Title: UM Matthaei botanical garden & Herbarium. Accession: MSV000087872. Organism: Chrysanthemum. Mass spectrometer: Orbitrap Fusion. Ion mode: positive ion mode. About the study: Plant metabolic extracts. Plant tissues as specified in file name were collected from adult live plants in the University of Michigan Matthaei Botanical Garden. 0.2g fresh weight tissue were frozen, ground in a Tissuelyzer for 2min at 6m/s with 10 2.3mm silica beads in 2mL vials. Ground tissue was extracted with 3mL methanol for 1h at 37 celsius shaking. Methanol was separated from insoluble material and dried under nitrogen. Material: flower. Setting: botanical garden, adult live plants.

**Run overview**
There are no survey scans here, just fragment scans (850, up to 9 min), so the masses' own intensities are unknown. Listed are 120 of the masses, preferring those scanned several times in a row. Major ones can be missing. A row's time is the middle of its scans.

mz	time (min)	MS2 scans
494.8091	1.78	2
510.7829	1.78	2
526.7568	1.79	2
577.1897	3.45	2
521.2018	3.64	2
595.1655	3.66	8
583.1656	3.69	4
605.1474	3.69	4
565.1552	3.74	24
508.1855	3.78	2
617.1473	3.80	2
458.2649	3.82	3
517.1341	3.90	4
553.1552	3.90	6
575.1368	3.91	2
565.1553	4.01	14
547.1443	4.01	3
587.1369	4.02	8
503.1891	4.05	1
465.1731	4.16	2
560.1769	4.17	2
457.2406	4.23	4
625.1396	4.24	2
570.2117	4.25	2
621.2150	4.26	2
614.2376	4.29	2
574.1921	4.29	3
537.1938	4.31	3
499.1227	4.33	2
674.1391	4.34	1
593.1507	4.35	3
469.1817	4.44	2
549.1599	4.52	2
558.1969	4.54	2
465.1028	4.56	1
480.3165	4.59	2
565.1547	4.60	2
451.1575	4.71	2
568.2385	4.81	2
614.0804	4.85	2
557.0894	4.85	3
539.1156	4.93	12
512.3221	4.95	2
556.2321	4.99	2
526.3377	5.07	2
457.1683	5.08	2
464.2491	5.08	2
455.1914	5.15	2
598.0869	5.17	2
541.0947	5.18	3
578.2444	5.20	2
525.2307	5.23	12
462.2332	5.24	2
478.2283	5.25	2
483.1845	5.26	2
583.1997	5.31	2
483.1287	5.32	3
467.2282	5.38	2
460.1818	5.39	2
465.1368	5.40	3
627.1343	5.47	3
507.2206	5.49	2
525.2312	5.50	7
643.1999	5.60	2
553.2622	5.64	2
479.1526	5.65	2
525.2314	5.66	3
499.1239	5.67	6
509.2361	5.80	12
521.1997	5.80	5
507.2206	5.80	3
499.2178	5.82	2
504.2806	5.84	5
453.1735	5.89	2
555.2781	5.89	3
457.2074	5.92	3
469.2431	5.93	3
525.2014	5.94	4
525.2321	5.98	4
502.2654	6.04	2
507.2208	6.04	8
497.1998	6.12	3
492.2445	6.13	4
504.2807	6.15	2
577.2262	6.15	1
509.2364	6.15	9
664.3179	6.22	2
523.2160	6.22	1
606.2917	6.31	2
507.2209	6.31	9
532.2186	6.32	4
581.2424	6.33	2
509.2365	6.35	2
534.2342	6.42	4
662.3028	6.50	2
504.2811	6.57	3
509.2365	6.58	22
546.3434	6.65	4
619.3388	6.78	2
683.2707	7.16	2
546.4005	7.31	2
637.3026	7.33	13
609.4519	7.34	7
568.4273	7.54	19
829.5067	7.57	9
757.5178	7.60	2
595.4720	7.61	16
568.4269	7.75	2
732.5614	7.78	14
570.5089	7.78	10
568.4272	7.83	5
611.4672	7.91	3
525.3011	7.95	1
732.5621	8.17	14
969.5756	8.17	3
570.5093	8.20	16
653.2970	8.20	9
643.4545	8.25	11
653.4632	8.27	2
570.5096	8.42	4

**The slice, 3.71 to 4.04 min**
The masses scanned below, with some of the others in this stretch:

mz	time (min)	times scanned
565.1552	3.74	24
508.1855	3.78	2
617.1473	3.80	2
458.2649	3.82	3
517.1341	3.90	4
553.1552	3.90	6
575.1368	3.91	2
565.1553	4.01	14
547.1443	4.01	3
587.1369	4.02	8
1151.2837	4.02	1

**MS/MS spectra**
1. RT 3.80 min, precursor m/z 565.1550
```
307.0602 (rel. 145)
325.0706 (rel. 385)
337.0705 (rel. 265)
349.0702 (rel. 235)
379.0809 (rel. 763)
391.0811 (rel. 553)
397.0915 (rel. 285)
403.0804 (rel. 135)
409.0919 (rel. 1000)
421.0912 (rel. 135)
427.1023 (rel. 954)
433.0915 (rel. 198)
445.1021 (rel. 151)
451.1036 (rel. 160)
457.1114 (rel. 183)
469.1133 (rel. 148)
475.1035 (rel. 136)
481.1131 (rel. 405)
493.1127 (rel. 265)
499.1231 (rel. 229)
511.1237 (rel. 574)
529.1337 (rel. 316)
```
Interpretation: Peaks explained: 511.1237 C26H23O11+, 481.1131 C25H21O10+, 427.1023 C22H19O9+, 325.0706 C18H13O6+. C26H28O14, seen as [M+H]+. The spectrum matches Isoschaftoside, O=c1cc(-c2ccc(O)cc2)oc2c(C3OC(CO)C(O)C(O)C3O)c(O)c(C3OCC(O)C(O)C3O)c(O)c12 (MSI level 2). The spectrum does not separate it from Schaftoside (O=c1cc(-c2ccc(O)cc2)oc2c(C3OCC(O)C(O)C3O)c(O)c(C3OC(CO)C(O)C(O)C3O)c(O)c12).

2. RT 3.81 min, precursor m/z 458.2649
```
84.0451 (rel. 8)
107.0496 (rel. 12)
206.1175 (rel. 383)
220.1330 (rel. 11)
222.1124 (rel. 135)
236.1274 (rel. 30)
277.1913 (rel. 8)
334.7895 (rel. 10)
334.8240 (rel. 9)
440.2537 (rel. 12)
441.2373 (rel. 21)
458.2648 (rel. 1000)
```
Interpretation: Assigned product ions: 236.1274 C13H18NO3+, 222.1124 C12H16NO3+, 206.1175 C12H16NO2+. C25H36N3O5+; most likely C25H35N3O5 as [M+H]+. No structure assigned. Confidence 0.85.
Ranked candidates for C25H35N3O5 [M+H]+:
  O=C(CCc1ccc(O)c(O)c1)NCCCCNCCCNC(=O)CCc1ccc(O)cc1 (in silico): 0.07
  O=C(CCc1ccc(O)c(O)c1)NCCCCNCCCNC(=O)CCc1cccc(O)c1 (in silico): 0.03
  O=C(CCc1ccc(O)cc1)NCCCCNCCCNC(=O)CCc1ccc(O)c(O)c1 (in silico): 0.03
  none of these: 0.87

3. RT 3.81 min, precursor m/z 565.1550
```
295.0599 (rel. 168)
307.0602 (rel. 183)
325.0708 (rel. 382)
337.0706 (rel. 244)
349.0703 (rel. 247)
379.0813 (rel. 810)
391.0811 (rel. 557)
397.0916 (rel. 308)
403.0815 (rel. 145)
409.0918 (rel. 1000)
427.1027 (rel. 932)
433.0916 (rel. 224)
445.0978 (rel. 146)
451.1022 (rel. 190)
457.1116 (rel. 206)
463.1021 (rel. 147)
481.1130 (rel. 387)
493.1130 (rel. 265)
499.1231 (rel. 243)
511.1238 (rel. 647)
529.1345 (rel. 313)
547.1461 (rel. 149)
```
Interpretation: Fragment formulas: 511.1238 C26H23O11+, 427.1027 C22H19O9+. Neutral formula C26H28O14 ([M+H]+); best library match Isoschaftoside, SMILES O=c1cc(-c2ccc(O)cc2)oc2c(C3OC(CO)C(O)C(O)C3O)c(O)c(C3OCC(O)C(O)C3O)c(O)c12. Could also be Schaftoside (O=c1cc(-c2ccc(O)cc2)oc2c(C3OCC(O)C(O)C3O)c(O)c(C3OC(CO)C(O)C(O)C3O)c(O)c12).

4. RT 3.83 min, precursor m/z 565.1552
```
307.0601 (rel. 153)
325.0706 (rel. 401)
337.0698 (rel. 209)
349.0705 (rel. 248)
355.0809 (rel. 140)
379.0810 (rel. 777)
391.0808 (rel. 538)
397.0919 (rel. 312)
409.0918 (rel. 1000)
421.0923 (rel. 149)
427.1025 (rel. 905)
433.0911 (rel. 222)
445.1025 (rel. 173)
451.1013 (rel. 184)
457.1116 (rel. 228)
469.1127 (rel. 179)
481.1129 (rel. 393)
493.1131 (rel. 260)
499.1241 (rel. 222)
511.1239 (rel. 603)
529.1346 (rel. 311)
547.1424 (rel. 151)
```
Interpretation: Fragments: 511.1239 C26H23O11+, 427.1025 C22H19O9+. [M+H]+, C26H28O14, O=c1cc(-c2ccc(O)cc2)oc2c(C3OC(CO)C(O)C(O)C3O)c(O)c(C3OCC(O)C(O)C3O)c(O)c12, Isoschaftoside [level 2] Could also be Schaftoside (O=c1cc(-c2ccc(O)cc2)oc2c(C3OCC(O)C(O)C3O)c(O)c(C3OC(CO)C(O)C(O)C3O)c(O)c12).

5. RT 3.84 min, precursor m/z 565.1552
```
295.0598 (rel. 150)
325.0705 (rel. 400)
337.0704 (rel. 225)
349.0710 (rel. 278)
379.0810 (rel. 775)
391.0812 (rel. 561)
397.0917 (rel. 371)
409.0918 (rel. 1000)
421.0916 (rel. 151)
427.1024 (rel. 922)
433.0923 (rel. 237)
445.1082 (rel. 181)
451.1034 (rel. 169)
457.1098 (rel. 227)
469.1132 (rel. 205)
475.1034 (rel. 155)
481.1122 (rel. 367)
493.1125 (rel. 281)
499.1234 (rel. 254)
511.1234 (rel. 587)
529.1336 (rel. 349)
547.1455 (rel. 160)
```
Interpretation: Assigned product ions: 511.1234 C26H23O11+, 427.1024 C22H19O9+, 397.0917 C21H17O8+, 325.0705 C18H13O6+. Neutral formula C26H28O14 ([M+H]+); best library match Isoschaftoside, SMILES O=c1cc(-c2ccc(O)cc2)oc2c(C3OC(CO)C(O)C(O)C3O)c(O)c(C3OCC(O)C(O)C3O)c(O)c12. Could also be Schaftoside (O=c1cc(-c2ccc(O)cc2)oc2c(C3OCC(O)C(O)C3O)c(O)c(C3OC(CO)C(O)C(O)C3O)c(O)c12).

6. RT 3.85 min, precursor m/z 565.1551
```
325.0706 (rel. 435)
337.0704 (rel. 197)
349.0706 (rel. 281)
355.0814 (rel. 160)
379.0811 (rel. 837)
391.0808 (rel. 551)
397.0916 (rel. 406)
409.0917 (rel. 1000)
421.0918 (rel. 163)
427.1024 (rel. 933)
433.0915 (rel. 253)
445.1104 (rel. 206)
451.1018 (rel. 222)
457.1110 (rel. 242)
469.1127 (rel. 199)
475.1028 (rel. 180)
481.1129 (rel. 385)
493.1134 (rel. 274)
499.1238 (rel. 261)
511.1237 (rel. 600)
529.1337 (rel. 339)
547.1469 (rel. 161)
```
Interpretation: Assigned ions: 511.1237 C26H23O11+, 427.1024 C22H19O9+, 397.0916 C21H17O8+, 325.0706 C18H13O6+. C26H28O14, seen as [M+H]+. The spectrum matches Isoschaftoside, O=c1cc(-c2ccc(O)cc2)oc2c(C3OC(CO)C(O)C(O)C3O)c(O)c(C3OCC(O)C(O)C3O)c(O)c12 (MSI level 2). Could also be Schaftoside (O=c1cc(-c2ccc(O)cc2)oc2c(C3OCC(O)C(O)C3O)c(O)c(C3OC(CO)C(O)C(O)C3O)c(O)c12).

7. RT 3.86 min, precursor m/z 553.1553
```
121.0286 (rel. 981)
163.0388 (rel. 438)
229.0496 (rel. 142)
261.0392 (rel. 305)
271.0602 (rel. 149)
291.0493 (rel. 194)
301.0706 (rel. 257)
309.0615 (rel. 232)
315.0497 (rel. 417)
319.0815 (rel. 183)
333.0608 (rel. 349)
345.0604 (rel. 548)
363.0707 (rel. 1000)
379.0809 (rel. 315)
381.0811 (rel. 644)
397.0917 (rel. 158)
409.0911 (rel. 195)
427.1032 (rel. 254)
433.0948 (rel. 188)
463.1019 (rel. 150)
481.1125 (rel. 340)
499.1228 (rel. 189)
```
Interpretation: Fragments: 363.0707 C17H15O9+, 121.0286 C7H5O2+. C25H29O14+; most likely C25H28O14 as [M+H]+. No structure assigned. Confidence 0.99.

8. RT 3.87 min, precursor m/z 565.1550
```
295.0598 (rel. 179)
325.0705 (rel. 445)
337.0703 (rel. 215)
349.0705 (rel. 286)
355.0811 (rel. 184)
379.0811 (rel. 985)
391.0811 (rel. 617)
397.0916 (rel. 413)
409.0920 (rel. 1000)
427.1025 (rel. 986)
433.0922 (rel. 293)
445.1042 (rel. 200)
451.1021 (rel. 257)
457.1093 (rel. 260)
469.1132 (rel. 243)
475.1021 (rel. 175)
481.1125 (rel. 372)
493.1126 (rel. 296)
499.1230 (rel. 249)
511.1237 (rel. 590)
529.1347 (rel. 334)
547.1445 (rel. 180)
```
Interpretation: Peaks explained: 511.1237 C26H23O11+, 427.1025 C22H19O9+, 397.0916 C21H17O8+, 325.0705 C18H13O6+. [M+H]+ of Isoschaftoside (C26H28O14); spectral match. c1(-c2ccc(O)cc2)cc(=O)c2c(O)c(C3OCC(O)C(O)C3O)c(O)c(C3OC(CO)C(O)C(O)C3O)c2o1 Could also be Schaftoside (O=c1cc(-c2ccc(O)cc2)oc2c(C3OCC(O)C(O)C3O)c(O)c(C3OC(CO)C(O)C(O)C3O)c(O)c12).

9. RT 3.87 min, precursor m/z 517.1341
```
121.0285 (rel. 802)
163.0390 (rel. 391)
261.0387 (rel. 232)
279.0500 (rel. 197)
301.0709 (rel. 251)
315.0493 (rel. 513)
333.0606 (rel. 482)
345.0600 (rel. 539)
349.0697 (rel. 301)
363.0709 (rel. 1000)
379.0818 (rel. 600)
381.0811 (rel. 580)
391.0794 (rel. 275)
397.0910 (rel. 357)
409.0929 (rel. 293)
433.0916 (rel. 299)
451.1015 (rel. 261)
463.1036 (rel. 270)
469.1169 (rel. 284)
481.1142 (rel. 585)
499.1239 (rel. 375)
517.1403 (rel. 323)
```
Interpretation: Appears at about the same time as scan 7, and together they fit one molecule, C25H28O14, as [M+H]+ there and [M+H-2H2O]+ here. That would make the ion C25H25O12+.

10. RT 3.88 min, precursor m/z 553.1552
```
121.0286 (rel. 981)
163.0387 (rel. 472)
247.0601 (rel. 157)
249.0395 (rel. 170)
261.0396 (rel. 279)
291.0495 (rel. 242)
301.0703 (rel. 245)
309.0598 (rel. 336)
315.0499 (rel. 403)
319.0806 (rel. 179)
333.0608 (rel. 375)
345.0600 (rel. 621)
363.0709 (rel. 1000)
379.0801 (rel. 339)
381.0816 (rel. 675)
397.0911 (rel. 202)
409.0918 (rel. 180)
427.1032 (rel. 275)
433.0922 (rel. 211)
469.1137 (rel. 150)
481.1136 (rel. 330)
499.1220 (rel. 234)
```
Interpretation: Fragment formulas: 381.0816 C17H17O10+, 363.0709 C17H15O9+, 345.0600 C17H13O8+, 315.0499 C16H11O7+, 163.0387 C9H7O3+, 121.0286 C7H5O2+. C25H29O14+; most likely C25H28O14 as [M+H]+. No structure assigned. Confidence 0.99.

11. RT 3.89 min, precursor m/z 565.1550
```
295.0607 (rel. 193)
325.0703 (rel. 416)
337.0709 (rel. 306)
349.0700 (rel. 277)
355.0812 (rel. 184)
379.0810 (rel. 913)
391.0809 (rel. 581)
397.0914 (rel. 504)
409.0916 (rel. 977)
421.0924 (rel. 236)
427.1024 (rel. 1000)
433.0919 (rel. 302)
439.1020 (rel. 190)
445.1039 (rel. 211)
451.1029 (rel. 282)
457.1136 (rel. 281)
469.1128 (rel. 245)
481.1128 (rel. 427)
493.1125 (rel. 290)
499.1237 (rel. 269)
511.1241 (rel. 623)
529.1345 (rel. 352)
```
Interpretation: Fragment formulas: 529.1345 C26H25O12+, 511.1241 C26H23O11+, 481.1128 C25H21O10+, 427.1024 C22H19O9+, 397.0914 C21H17O8+, 325.0703 C18H13O6+. C26H28O14, seen as [M+H]+. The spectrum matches Isoschaftoside, O=c1cc(-c2ccc(O)cc2)oc2c(C3OC(CO)C(O)C(O)C3O)c(O)c(C3OCC(O)C(O)C3O)c(O)c12 (MSI level 2). The isomer Schaftoside (O=c1cc(-c2ccc(O)cc2)oc2c(C3OCC(O)C(O)C3O)c(O)c(C3OC(CO)C(O)C(O)C3O)c(O)c12) fits about as well.

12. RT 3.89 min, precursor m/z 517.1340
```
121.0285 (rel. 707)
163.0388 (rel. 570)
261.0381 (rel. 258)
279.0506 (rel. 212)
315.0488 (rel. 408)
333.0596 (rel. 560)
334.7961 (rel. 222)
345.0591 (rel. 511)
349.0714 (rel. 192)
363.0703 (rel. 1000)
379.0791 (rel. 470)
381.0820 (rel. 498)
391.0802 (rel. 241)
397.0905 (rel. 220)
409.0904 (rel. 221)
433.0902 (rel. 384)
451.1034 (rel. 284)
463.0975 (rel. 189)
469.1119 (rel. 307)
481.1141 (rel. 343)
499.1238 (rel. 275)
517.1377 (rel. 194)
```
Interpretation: Appears at about the same time as scan 7, and the two masses fit one molecule, C25H28O14, as [M+H]+ there and [M+H-2H2O]+ here. That would make the ion C25H25O12+.

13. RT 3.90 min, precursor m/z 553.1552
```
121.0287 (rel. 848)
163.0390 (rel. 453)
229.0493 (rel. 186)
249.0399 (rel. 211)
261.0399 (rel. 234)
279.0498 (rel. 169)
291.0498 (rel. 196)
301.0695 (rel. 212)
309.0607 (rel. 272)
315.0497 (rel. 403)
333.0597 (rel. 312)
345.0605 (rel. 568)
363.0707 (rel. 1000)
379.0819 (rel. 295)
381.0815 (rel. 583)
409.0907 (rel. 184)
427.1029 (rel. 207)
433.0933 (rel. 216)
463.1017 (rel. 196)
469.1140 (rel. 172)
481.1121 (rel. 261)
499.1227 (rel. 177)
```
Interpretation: Assigned ions: 363.0707 C17H15O9+, 121.0287 C7H5O2+. C25H29O14+; most likely C25H28O14 as [M+H]+. No structure assigned. Confidence 0.99.

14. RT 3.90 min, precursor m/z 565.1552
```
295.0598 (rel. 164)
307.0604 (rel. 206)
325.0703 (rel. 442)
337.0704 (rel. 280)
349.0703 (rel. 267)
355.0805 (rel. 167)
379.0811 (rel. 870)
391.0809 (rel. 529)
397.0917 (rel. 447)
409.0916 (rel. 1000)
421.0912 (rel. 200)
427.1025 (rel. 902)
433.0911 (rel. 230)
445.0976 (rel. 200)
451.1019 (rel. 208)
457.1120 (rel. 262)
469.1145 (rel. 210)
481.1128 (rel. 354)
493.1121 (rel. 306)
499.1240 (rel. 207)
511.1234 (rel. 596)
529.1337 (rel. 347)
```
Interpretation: Assigned ions: 511.1234 C26H23O11+, 427.1025 C22H19O9+, 397.0917 C21H17O8+, 325.0703 C18H13O6+. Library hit: Isoschaftoside; C26H28O14; [M+H]+; O=c1cc(-c2ccc(O)cc2)oc2c(C3OC(CO)C(O)C(O)C3O)c(O)c(C3OCC(O)C(O)C3O)c(O)c12.

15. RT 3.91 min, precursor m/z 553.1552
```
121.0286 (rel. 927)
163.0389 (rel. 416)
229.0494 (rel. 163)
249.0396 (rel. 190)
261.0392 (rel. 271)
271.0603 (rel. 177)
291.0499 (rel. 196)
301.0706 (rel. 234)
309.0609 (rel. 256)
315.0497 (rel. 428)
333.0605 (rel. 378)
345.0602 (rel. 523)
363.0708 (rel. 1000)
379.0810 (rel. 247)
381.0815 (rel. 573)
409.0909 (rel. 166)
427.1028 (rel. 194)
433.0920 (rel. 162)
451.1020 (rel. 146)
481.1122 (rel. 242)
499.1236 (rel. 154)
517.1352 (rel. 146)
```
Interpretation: Assigned ions: 363.0708 C17H15O9+, 121.0286 C7H5O2+. C25H29O14+; most likely C25H28O14 as [M+H]+. No structure assigned. Confidence 0.99.

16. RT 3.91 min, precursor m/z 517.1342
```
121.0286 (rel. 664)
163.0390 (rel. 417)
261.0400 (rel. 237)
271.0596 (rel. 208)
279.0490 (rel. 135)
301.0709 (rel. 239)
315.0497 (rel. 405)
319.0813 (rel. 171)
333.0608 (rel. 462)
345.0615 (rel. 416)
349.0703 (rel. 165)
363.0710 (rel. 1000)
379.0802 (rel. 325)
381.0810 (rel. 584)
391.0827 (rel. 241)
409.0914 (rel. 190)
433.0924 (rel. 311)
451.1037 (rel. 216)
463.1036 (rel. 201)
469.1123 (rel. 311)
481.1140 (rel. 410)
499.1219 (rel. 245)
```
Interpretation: Appears at about the same time as scan 7, and the two masses fit one molecule, C25H28O14, as [M+H]+ there and [M+H-2H2O]+ here. The ion is then C25H25O12+.

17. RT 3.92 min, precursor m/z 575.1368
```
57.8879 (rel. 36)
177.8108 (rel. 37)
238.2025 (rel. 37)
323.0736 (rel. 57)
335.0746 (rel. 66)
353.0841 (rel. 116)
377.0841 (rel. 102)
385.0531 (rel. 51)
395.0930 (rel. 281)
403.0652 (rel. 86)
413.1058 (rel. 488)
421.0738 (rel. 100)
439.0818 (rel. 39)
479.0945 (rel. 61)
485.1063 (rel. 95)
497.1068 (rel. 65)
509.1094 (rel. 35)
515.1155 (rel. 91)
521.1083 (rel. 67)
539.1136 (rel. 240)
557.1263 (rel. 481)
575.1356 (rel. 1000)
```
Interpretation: Appears at about the same time as scan 7, and the two masses fit one molecule, C25H28O14, as [M+H]+ there and [M+Na]+ here. The ion is then C25H28NaO14+.

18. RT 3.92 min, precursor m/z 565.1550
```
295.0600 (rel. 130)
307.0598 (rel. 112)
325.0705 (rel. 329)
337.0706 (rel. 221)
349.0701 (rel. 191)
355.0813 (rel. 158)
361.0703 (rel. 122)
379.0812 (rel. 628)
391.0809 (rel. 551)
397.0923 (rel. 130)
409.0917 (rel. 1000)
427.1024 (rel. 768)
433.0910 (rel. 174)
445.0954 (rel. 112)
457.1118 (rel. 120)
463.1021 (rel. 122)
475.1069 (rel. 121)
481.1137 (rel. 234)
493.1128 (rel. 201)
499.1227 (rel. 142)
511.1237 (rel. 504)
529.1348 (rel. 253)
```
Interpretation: Assigned ions: 511.1237 C26H23O11+, 427.1024 C22H19O9+. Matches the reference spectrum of Isoschaftoside. Formula C26H28O14, ion [M+H]+, structure O=c1cc(-c2ccc(O)cc2)oc2c(C3OC(CO)C(O)C(O)C3O)c(O)c(C3OCC(O)C(O)C3O)c(O)c12. Could also be Schaftoside (O=c1cc(-c2ccc(O)cc2)oc2c(C3OCC(O)C(O)C3O)c(O)c(C3OC(CO)C(O)C(O)C3O)c(O)c12).

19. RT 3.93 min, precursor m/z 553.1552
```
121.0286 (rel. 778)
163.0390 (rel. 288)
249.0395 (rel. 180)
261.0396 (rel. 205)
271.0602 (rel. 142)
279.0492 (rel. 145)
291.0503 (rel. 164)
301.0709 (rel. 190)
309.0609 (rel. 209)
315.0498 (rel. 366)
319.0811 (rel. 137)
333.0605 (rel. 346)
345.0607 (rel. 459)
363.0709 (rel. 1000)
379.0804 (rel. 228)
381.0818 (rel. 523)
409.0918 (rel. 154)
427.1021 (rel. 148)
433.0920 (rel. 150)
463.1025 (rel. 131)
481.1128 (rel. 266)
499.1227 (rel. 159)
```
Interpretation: Peaks explained: 381.0818 C17H17O10+, 363.0709 C17H15O9+, 345.0607 C17H13O8+, 333.0605 C16H13O8+, 315.0498 C16H11O7+, 121.0286 C7H5O2+. C25H29O14+; most likely C25H28O14 as [M+H]+. No structure assigned. Confidence 0.99.

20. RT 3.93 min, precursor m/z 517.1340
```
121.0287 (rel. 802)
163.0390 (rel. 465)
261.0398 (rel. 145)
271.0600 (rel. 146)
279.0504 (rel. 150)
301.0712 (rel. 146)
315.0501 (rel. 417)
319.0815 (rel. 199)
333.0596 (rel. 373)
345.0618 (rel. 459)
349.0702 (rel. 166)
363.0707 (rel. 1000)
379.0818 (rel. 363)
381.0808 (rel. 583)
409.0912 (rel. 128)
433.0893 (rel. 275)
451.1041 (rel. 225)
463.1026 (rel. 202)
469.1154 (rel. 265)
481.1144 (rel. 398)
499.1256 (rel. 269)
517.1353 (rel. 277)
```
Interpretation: Elutes with scan 7, and together they fit one molecule, C25H28O14, as [M+H]+ there and [M+H-2H2O]+ here. So this ion is probably C25H25O12+.

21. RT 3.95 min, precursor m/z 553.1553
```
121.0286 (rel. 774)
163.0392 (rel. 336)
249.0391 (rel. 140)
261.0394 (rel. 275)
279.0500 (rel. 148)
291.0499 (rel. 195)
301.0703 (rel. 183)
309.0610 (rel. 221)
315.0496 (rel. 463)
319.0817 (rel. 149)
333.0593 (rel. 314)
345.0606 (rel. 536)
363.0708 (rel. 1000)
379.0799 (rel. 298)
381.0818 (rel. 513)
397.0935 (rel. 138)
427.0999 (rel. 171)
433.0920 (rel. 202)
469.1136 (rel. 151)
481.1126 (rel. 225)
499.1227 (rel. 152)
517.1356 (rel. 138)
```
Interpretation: C25H29O14+; most likely C25H28O14 as [M+H]+. No structure assigned. Confidence 0.99.

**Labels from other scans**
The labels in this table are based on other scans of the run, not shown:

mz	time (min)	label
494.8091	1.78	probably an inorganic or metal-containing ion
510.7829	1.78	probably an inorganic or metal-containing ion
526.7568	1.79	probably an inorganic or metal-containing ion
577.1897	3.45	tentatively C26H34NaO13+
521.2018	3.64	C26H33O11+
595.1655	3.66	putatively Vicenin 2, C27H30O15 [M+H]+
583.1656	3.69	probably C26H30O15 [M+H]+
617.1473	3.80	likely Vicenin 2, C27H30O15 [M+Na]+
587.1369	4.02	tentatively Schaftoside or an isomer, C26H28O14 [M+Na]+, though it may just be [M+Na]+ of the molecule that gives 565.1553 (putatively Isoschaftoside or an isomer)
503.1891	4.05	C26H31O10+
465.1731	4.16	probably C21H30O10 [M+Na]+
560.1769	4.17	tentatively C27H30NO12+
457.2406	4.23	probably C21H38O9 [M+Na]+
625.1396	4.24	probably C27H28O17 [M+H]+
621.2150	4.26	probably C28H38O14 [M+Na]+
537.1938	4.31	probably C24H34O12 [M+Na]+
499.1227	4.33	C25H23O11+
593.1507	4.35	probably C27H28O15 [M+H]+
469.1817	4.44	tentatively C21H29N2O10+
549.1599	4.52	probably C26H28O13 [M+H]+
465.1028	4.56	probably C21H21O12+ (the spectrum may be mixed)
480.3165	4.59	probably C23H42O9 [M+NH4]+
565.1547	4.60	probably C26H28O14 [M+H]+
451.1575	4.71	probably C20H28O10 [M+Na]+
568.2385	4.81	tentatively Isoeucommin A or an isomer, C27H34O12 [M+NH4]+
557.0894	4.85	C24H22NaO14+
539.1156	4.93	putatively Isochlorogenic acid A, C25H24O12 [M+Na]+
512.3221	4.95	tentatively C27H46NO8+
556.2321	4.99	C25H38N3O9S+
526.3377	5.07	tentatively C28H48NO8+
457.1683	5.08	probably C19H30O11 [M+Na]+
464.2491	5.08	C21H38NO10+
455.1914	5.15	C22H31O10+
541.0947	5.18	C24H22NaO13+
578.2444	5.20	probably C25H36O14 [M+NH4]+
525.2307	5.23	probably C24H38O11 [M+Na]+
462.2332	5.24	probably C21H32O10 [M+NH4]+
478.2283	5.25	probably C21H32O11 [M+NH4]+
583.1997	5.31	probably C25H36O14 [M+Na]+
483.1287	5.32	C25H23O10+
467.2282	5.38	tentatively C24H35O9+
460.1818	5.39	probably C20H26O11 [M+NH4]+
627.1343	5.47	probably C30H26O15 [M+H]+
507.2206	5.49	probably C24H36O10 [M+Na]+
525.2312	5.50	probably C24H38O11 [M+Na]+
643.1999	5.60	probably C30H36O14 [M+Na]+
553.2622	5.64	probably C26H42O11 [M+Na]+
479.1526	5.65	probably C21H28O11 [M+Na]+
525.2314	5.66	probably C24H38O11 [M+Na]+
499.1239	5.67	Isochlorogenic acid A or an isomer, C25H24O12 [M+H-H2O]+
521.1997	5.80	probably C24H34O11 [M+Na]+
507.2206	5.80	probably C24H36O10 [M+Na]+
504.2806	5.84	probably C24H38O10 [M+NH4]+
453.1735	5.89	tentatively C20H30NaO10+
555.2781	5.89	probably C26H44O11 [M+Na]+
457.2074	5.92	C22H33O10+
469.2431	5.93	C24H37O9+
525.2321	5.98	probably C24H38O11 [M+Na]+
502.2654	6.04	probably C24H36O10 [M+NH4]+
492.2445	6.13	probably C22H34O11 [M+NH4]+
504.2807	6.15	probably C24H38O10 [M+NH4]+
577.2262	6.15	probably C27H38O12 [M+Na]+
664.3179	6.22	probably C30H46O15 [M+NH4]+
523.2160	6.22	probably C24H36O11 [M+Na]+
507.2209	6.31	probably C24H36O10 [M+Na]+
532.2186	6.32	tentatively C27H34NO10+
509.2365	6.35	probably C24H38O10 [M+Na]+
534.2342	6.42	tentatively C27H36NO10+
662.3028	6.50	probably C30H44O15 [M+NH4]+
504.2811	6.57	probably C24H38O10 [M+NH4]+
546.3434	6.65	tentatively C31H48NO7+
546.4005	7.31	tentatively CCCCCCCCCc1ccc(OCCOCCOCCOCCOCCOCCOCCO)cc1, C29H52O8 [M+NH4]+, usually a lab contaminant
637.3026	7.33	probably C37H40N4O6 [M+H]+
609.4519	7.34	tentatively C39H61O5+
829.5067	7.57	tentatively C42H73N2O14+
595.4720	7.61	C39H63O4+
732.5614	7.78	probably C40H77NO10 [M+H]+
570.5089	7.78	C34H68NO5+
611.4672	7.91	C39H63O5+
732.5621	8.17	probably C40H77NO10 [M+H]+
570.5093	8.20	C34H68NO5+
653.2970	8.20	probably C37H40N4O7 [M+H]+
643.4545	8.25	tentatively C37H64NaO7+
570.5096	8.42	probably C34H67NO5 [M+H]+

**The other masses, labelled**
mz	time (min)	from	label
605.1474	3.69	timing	probably [M+Na]+ of the molecule that gives 583.1656 (C26H30O15)
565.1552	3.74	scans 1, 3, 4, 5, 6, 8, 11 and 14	putatively Isoschaftoside or an isomer, C26H28O14 [M+H]+
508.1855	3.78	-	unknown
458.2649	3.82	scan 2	probably C25H35N3O5 [M+H]+
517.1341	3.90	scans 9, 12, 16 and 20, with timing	probably [M+H-2H2O]+ of the molecule that gives 553.1552 (C25H28O14)
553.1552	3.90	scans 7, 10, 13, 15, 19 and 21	probably C25H28O14 [M+H]+
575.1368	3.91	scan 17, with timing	probably [M+Na]+ of the molecule that gives 553.1552 (C25H28O14)
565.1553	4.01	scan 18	putatively Isoschaftoside or an isomer, C26H28O14 [M+H]+
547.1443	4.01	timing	probably [M+H-H2O]+ of the molecule that gives 565.1553 (putatively Isoschaftoside or an isomer)
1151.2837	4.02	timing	probably [2M+Na]+ of the molecule that gives 565.1553 (putatively Isoschaftoside or an isomer)
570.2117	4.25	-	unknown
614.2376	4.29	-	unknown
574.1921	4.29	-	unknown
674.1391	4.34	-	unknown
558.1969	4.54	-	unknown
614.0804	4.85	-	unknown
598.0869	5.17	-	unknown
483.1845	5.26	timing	probably [M+Na]+ of the molecule that gives 478.2283 (C21H32O11)
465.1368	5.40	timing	probably [M+Na]+ of the molecule that gives 460.1818 (C20H26O11)
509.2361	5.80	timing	probably [M+Na]+ of the molecule that gives 504.2806 (C24H38O10)
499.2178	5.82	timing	probably [M+H]+ of the molecule that gives 521.1997 (C24H34O11)
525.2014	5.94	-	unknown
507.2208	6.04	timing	probably [M+Na]+ of the molecule that gives 502.2654 (C24H36O10)
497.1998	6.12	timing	probably [M+Na]+ of the molecule that gives 492.2445 (C22H34O11)
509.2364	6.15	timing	probably [M+Na]+ of the molecule that gives 504.2807 (C24H38O10)
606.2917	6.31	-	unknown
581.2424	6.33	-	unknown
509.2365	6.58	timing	probably [M+Na]+ of the molecule that gives 504.2811 (C24H38O10)
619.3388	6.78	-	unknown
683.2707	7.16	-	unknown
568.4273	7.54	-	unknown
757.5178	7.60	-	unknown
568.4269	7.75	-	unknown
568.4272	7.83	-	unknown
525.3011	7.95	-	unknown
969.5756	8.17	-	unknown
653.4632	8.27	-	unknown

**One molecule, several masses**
- At 3.69 min, 2 masses probably come from one molecule, C26H30O15: 583.1656 [M+H]+ and 605.1474 [M+Na]+.
- At 3.90 min, 3 masses probably come from one molecule, C25H28O14: 553.1552 [M+H]+, 575.1368 [M+Na]+ and 517.1341 [M+H-2H2O]+.
- At 4.01 min, 3 masses probably come from one molecule, putatively Isoschaftoside or an isomer (C26H28O14): 565.1553 [M+H]+, 547.1443 [M+H-H2O]+ and 1151.2837 [2M+Na]+.
- At 5.25 min, 2 masses probably come from one molecule, C21H32O11: 478.2283 [M+NH4]+ and 483.1845 [M+Na]+.
- At 5.39 min, 2 masses probably come from one molecule, C20H26O11: 460.1818 [M+NH4]+ and 465.1368 [M+Na]+.
- At 5.80 min, 2 masses probably come from one molecule, C24H34O11: 521.1997 [M+Na]+ and 499.2178 [M+H]+.
- At 5.84 min, 2 masses probably come from one molecule, C24H38O10: 504.2806 [M+NH4]+ and 509.2361 [M+Na]+.
- At 6.04 min, 2 masses probably come from one molecule, C24H36O10: 502.2654 [M+NH4]+ and 507.2208 [M+Na]+.
- At 6.13 min, 2 masses probably come from one molecule, C22H34O11: 492.2445 [M+NH4]+ and 497.1998 [M+Na]+.
- At 6.15 min, 2 masses probably come from one molecule, C24H38O10: 504.2807 [M+NH4]+ and 509.2364 [M+Na]+.
- At 6.57 min, 2 masses probably come from one molecule, C24H38O10: 504.2811 [M+NH4]+ and 509.2365 [M+Na]+.